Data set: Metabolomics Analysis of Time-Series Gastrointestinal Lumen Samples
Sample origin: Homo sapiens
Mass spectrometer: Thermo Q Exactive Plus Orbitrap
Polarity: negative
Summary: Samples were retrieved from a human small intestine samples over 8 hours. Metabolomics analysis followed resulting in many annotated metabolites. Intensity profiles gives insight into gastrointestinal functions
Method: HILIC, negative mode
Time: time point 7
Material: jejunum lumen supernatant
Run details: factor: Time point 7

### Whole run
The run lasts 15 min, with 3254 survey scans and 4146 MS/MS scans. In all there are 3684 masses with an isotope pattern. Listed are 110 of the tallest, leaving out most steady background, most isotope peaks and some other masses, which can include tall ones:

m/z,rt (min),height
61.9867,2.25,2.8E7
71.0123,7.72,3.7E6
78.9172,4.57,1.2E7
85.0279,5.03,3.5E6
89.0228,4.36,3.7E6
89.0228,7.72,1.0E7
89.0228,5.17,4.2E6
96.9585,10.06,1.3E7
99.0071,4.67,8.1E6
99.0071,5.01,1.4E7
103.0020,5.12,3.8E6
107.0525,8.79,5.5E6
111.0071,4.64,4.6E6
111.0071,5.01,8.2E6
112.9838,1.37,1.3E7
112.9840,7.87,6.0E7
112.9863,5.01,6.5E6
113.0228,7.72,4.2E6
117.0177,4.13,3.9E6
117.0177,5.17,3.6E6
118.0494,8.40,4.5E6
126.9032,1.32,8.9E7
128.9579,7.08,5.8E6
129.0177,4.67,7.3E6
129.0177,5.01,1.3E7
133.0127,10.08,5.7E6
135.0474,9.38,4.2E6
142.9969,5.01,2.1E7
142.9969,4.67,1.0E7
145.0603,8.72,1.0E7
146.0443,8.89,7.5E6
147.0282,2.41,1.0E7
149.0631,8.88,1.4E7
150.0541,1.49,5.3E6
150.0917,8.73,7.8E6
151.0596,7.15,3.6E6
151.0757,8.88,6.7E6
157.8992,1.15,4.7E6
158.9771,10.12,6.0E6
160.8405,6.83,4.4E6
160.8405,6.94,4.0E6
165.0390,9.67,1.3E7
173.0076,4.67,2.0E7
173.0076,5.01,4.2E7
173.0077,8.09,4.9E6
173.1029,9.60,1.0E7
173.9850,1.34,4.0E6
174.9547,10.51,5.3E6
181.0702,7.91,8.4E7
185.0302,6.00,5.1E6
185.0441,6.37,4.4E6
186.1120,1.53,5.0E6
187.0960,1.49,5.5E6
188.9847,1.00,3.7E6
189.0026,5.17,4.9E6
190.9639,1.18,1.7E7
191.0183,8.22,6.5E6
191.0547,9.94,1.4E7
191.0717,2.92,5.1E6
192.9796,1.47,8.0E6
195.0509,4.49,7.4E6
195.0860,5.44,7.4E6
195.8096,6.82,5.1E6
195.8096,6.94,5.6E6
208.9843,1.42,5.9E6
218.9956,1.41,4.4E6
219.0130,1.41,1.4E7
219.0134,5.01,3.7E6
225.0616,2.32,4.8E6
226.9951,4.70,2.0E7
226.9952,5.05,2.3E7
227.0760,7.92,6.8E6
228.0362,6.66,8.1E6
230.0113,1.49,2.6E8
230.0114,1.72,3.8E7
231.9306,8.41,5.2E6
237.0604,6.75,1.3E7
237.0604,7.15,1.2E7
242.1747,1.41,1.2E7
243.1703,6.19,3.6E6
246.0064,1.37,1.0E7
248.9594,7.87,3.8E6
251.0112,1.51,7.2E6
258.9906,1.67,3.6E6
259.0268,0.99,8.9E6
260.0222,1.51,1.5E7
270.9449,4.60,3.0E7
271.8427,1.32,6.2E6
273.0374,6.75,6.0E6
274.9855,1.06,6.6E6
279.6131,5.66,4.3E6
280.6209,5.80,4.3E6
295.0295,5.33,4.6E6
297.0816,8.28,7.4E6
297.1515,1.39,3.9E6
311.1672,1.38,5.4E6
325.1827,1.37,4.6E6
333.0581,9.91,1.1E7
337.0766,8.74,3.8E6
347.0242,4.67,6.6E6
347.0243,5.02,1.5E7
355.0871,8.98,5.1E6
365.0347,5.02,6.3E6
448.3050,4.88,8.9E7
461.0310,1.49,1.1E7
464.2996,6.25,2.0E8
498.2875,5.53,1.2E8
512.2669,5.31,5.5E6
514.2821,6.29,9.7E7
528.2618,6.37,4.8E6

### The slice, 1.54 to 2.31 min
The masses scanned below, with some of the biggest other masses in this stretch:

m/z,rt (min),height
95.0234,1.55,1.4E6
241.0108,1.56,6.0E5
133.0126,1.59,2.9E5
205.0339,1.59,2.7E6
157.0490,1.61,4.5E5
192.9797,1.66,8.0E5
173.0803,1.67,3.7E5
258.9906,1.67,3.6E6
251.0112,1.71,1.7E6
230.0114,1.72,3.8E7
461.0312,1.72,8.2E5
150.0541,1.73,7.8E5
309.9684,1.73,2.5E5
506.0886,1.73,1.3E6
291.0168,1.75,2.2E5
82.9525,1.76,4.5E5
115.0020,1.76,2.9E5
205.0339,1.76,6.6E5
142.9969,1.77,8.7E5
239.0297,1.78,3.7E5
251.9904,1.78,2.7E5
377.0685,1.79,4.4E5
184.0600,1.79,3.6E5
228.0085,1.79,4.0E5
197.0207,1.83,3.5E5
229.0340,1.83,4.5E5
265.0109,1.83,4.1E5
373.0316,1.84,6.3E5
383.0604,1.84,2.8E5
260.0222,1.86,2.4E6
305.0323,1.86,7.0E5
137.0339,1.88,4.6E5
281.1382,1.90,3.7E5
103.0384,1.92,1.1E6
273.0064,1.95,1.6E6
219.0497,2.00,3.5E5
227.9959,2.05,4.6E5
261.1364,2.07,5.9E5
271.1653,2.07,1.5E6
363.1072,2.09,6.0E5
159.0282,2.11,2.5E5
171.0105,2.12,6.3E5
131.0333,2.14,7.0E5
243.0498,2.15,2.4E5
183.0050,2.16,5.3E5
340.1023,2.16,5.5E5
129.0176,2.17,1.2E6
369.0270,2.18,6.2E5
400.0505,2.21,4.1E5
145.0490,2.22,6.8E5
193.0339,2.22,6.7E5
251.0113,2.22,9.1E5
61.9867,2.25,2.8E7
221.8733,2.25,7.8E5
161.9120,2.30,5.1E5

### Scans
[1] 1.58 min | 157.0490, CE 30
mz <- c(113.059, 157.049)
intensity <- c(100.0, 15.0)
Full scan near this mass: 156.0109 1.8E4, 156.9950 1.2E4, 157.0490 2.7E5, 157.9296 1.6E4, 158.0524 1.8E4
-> Tentative composition C7H9O4-.
Peaks: 113.059: C6H9O2- | 157.049: C7H9O4- (precursor)

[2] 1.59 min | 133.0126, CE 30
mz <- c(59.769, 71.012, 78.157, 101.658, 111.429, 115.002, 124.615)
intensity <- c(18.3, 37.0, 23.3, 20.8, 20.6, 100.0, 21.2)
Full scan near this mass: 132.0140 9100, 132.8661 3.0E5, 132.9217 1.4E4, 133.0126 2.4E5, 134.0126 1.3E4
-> Ion formula C4H5O5-; adduct and structure open. The spectrum may be mixed.
Peaks: 71.012: C3H3O2- | 115.002: C4H3O4-

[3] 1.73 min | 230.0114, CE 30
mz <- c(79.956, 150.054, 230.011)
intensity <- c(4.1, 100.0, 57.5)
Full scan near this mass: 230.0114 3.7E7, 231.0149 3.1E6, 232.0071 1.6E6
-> Likely formula C8H9NO5S ([M-H]-, ion C8H8NO5S-).
Peaks: 150.054: C8H8NO2- | 230.011: C8H8NO5S- (precursor)
Possible structures for C8H9NO5S [M-H]- (probability): 0.14 Paracetamol sulfate, CC(=O)Nc1ccc(OS(=O)(=O)O)cc1 | 0.04 Benzeneacetamide-4-O-sulphate, NC(=O)Cc1ccc(OS(=O)(=O)O)cc1 | 0.04 (4-methoxycarbonylphenyl)sulfamic acid, COC(=O)c1ccc(NS(=O)(=O)O)cc1 | 0.78 other

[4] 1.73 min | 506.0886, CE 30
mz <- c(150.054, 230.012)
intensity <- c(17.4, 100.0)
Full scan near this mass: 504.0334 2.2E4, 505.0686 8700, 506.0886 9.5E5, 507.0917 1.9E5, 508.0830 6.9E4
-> Formula candidates: C26H20NO8S-, score 0.27.

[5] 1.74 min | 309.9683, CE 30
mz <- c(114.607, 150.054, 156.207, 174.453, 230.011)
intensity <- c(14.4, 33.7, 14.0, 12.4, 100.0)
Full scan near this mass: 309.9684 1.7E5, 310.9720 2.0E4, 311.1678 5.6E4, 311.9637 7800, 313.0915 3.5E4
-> Likely formula C8H9NO8S2 ([M-H]-, ion C8H8NO8S2-).
Peaks: 150.054: C8H8NO2- | 230.011: C8H8NO5S-

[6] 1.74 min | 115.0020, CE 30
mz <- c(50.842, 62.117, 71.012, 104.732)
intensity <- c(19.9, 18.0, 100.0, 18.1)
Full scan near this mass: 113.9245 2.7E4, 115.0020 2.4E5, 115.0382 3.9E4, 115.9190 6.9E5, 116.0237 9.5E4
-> Ion formula C4H3O4-; adduct and structure open. A better scan would help confirm this.
Peaks: 71.012: C3H3O2-

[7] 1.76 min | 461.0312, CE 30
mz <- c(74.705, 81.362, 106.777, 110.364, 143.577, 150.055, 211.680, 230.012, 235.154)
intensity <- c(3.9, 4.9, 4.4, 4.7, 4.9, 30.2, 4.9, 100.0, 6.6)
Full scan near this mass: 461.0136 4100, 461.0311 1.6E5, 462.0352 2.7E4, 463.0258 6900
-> Appears at about the same time as scan 3, and the two masses fit one molecule, C8H9NO5S, as [M-H]- there and [2M-H]- here. So this ion is probably C16H17N2O10S2-.
Peaks: 150.055: C8H8NO2-

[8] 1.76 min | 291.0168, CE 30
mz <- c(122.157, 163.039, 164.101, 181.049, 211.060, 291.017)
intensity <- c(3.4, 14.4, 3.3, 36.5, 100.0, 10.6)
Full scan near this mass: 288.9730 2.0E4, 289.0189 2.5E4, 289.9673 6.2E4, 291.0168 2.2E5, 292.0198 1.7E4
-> Tentative composition C10H11O8S-. Another ion of the same compound would help confirm this.
Peaks: 163.039: C9H7O3- | 181.049: C9H9O4- | 211.060: C10H11O5- | 291.017: C10H11O8S- (precursor)

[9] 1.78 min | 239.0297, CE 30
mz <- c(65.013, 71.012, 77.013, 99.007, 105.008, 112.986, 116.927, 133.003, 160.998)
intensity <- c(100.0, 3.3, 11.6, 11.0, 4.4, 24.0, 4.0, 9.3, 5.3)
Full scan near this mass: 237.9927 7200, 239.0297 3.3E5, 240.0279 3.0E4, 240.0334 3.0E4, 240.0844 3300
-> Likely formula C9H8N2O6 ([M-H]-, ion C9H7N2O6-).
Peaks: 65.013: C3HN2- | 77.013: C4HN2- | 99.007: C4H3O3- | 112.986: C4HO4-

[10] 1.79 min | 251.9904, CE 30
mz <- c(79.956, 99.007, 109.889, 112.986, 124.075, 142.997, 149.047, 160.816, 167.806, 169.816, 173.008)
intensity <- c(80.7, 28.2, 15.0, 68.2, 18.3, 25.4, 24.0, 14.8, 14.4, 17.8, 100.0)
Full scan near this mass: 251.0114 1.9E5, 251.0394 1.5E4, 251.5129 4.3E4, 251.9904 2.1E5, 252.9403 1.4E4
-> Tentative composition C8H7NNaO5S-. Another ion of the same compound would help confirm this.
Peaks: 99.007: C4H3O3- | 142.997: C5H3O5-

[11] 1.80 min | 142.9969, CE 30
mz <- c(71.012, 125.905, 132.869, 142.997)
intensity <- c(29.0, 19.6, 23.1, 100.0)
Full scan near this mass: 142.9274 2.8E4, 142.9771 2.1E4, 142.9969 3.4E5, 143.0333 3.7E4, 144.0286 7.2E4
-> Ion formula C5H3O5-; adduct and structure open. Possibly formed in the source.

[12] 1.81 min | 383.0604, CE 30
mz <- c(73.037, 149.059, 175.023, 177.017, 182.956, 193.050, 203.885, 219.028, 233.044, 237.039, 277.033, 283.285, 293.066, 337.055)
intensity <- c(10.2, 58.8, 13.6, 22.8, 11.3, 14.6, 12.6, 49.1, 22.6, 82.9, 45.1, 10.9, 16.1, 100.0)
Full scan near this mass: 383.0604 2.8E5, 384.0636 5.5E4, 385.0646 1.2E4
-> Tentative composition C14H14F3O9-. Another ion of the same compound would help confirm this.

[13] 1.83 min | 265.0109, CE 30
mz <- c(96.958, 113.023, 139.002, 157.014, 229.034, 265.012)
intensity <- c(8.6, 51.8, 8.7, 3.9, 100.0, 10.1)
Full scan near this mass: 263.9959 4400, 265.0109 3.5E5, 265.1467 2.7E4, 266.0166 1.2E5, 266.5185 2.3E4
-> Mass differences fit HCl to 229.034.

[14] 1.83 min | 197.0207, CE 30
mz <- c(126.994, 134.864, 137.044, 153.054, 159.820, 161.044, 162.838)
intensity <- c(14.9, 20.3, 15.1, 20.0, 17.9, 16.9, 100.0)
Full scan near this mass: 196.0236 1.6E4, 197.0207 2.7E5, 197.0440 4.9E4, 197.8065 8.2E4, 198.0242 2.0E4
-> Likely inorganic or metal-containing ion.

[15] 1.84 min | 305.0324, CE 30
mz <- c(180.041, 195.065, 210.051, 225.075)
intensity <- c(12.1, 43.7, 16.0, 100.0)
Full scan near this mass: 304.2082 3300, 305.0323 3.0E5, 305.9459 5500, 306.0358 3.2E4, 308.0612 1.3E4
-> Mass differences fit SO3 to 225.075. Formula candidates: C11H13O8S-, score 0.85. Top candidate: [M-H]- of C11H14O8S. Assuming C11H13O8S-: assigned ions: 225.075 C11H13O5-, 195.065 C10H11O4-.

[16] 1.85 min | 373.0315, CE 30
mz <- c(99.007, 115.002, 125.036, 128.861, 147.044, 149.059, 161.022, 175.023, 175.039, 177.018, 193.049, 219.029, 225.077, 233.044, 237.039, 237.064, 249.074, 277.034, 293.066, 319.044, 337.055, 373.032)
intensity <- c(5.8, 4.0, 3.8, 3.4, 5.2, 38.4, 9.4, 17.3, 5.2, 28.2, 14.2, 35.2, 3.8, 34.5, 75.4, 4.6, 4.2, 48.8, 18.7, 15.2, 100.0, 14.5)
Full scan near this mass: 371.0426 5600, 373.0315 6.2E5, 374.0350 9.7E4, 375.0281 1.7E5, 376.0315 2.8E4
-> Likely formula C15H14O9 ([M+Cl]-, ion C15H14ClO9-).
Peaks: 99.007: C4H3O3- | 115.002: C4H3O4- | 147.044: C9H7O2- | 149.059: C9H9O2- | 161.022: C9H5O3- | 175.023: C6H7O6- | 175.039: C10H7O3- | 177.018: C9H5O4- | 193.049: C10H9O4- | 219.029: C11H7O5- | 233.044: C12H9O5- | 237.039: C11H9O6- | 249.074: C13H13O5- | 277.034: C13H9O7- | 293.066: C14H13O7- | 319.044: C15H11O8- | 337.055: C15H13O9- | 373.032: C15H14ClO9- (precursor)
Possible structures for C15H14O9 [M+Cl]- (probability): 0.07 O=C1CC(c2ccc(O)c(O)c2)C2(O1)C(=O)OC1C(O)COC12O (in silico) | 0.06 O=C1CC(c2cc(O)cc(O)c2)C2(O1)C(=O)OC1C(O)COC12O | 0.04 O=C1CC(c2ccc(O)c(O)c2)C2(O1)C(=O)OC(C(O)CO)C2=O (in silico) | 0.83 other

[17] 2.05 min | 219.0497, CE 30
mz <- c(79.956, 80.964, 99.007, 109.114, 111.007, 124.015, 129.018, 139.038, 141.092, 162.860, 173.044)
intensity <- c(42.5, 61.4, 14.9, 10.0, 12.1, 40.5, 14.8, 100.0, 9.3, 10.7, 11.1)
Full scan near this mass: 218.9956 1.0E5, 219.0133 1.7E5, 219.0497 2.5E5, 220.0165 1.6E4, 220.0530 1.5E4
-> Ion formula C8H11O7-; adduct and structure open. A better scan would help confirm this. The spectrum may be mixed.
Peaks: 99.007: C4H3O3- | 111.007: C5H3O3- | 129.018: C5H5O4- | 139.038: C7H7O3- | 173.044: C7H9O5-

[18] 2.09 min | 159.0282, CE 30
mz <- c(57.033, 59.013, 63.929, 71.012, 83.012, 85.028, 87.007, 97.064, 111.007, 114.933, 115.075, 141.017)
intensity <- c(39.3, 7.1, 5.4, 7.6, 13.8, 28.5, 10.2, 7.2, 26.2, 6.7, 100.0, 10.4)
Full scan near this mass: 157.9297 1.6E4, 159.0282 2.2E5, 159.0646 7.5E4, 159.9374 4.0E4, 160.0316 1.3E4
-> Tentative composition C6H7O5-.
Peaks: 57.033: C3H5O- | 59.013: C2H3O2- | 71.012: C3H3O2- | 83.012: C4H3O2- | 85.028: C4H5O2- | 87.007: C3H3O3- | 111.007: C5H3O3- | 141.017: C6H5O4-

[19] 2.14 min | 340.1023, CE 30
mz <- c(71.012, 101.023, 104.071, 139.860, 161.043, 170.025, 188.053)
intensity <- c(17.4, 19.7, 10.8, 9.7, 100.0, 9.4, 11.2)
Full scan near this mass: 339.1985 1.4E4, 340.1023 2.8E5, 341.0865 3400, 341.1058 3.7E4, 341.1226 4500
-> Likely Prulaurasin, N#CC(OC1OC(CO)C(O)C(O)C1O)c1ccccc1 or a close isomer (C14H17NO6, [M+HCOO]-).
Peaks: 71.012: C3H3O2- | 101.023: C4H5O3- | 104.071: C4H10NO2- | 161.043: C6H9O5- | 188.053: C7H10NO5-

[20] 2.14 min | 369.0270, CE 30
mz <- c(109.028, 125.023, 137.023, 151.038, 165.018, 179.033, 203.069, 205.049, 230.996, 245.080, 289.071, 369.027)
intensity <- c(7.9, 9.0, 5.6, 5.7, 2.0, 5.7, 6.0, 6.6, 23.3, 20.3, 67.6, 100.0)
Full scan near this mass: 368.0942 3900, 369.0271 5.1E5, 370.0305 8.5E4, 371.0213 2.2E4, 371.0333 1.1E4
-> [M-H]- of C15H14O9S; a weak lead is Catechin 3'-sulfate, O=S(=O)(O)Oc1cc(C2Oc3cc(O)cc(O)c3CC2O)ccc1O or something close to it. Likely class: Flavonoids.
Peaks: 109.028: C6H5O2- | 125.023: C6H5O3- | 137.023: C7H5O3- | 151.038: C8H7O3- | 179.033: C9H7O4- | 203.069: C12H11O3- | 205.049: C11H9O4- | 230.996: C8H7O6S- | 245.080: C14H13O4- | 289.071: C15H13O6- | 369.027: C15H13O9S- (precursor)

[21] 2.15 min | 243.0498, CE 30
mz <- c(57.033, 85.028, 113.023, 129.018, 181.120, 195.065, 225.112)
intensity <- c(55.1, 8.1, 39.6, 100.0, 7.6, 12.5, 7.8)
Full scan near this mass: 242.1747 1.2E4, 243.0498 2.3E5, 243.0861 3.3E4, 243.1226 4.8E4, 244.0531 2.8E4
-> Tentative composition C10H11O7-.
Peaks: 57.033: C3H5O- | 85.028: C4H5O2- | 113.023: C5H5O3- | 129.018: C5H5O4-

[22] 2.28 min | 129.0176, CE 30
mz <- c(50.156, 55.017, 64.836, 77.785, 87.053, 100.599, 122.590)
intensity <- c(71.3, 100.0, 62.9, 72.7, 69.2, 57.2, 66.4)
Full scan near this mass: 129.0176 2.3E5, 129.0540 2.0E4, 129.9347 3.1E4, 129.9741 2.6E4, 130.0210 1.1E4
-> Ion formula C5H5O4-; adduct and structure open. Possibly formed in the source. Much of the strong signal is not assigned to this ion.

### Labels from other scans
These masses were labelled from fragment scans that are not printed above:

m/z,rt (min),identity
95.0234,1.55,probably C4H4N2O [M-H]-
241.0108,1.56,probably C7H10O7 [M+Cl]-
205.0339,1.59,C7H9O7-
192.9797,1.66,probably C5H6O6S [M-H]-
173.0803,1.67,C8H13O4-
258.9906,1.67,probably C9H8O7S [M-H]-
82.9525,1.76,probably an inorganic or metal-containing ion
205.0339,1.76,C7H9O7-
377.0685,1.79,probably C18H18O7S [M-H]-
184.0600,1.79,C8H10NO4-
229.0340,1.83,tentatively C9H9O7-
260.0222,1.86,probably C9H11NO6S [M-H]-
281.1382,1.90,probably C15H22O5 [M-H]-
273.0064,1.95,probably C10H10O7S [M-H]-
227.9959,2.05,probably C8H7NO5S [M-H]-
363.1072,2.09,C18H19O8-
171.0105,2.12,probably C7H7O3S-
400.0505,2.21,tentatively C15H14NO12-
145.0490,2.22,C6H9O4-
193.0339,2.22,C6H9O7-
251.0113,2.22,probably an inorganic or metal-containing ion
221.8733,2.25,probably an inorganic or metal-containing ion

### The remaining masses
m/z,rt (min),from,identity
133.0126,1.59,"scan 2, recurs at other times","C4H5O5- (the spectrum may be mixed) (perhaps background, or a peak's tail)"
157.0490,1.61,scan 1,tentatively C7H9O4-
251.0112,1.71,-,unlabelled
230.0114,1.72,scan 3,probably C8H9NO5S [M-H]-
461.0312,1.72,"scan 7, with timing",probably [2M-H]- of the molecule that gives 230.0114 (C8H9NO5S)
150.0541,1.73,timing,probably an in-source fragment of the molecule that gives 230.0114 (C8H9NO5S)
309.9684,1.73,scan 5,probably C8H9NO8S2 [M-H]-
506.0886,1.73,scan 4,unlabelled
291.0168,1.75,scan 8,tentatively C10H11O8S-
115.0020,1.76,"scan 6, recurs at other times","probably C4H3O4- (perhaps background, or a peak's tail)"
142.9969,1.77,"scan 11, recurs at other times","probably C5H3O5- (perhaps background, or a peak's tail)"
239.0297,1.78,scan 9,probably C9H8N2O6 [M-H]-
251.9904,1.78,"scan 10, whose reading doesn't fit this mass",unlabelled
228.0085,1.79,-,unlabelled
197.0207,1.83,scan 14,probably an inorganic or metal-containing ion
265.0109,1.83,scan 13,unlabelled
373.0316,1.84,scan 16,probably C15H14O9 [M+Cl]-
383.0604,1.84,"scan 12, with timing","tentatively C14H14F3O9-, though it may just be [M+HCOO]- of the molecule that gives 373.0316 (C15H14O9)"
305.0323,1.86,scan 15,unlabelled
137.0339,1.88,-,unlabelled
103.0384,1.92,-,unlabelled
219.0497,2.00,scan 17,probably C8H11O7- (the spectrum may be mixed)
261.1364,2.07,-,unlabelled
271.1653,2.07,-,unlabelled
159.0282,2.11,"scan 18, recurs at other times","tentatively C6H7O5- (perhaps background, or a peak's tail)"
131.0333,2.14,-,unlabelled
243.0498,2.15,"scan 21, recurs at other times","tentatively C10H11O7- (perhaps background, or a peak's tail)"
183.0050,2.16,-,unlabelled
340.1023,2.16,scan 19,"likely Prulaurasin or an isomer, C14H17NO6 [M+HCOO]-"
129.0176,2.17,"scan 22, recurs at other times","probably C5H5O4- (the spectrum may be mixed) (perhaps background, or a peak's tail)"
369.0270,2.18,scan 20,"tentatively Catechin 3'-sulfate or an isomer, C15H14O9S [M-H]-"
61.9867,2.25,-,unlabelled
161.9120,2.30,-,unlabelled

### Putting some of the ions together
- At 1.72 min, 3 masses probably come from one molecule, C8H9NO5S: 230.0114 [M-H]-, 461.0312 [2M-H]- and 150.0541 fragment.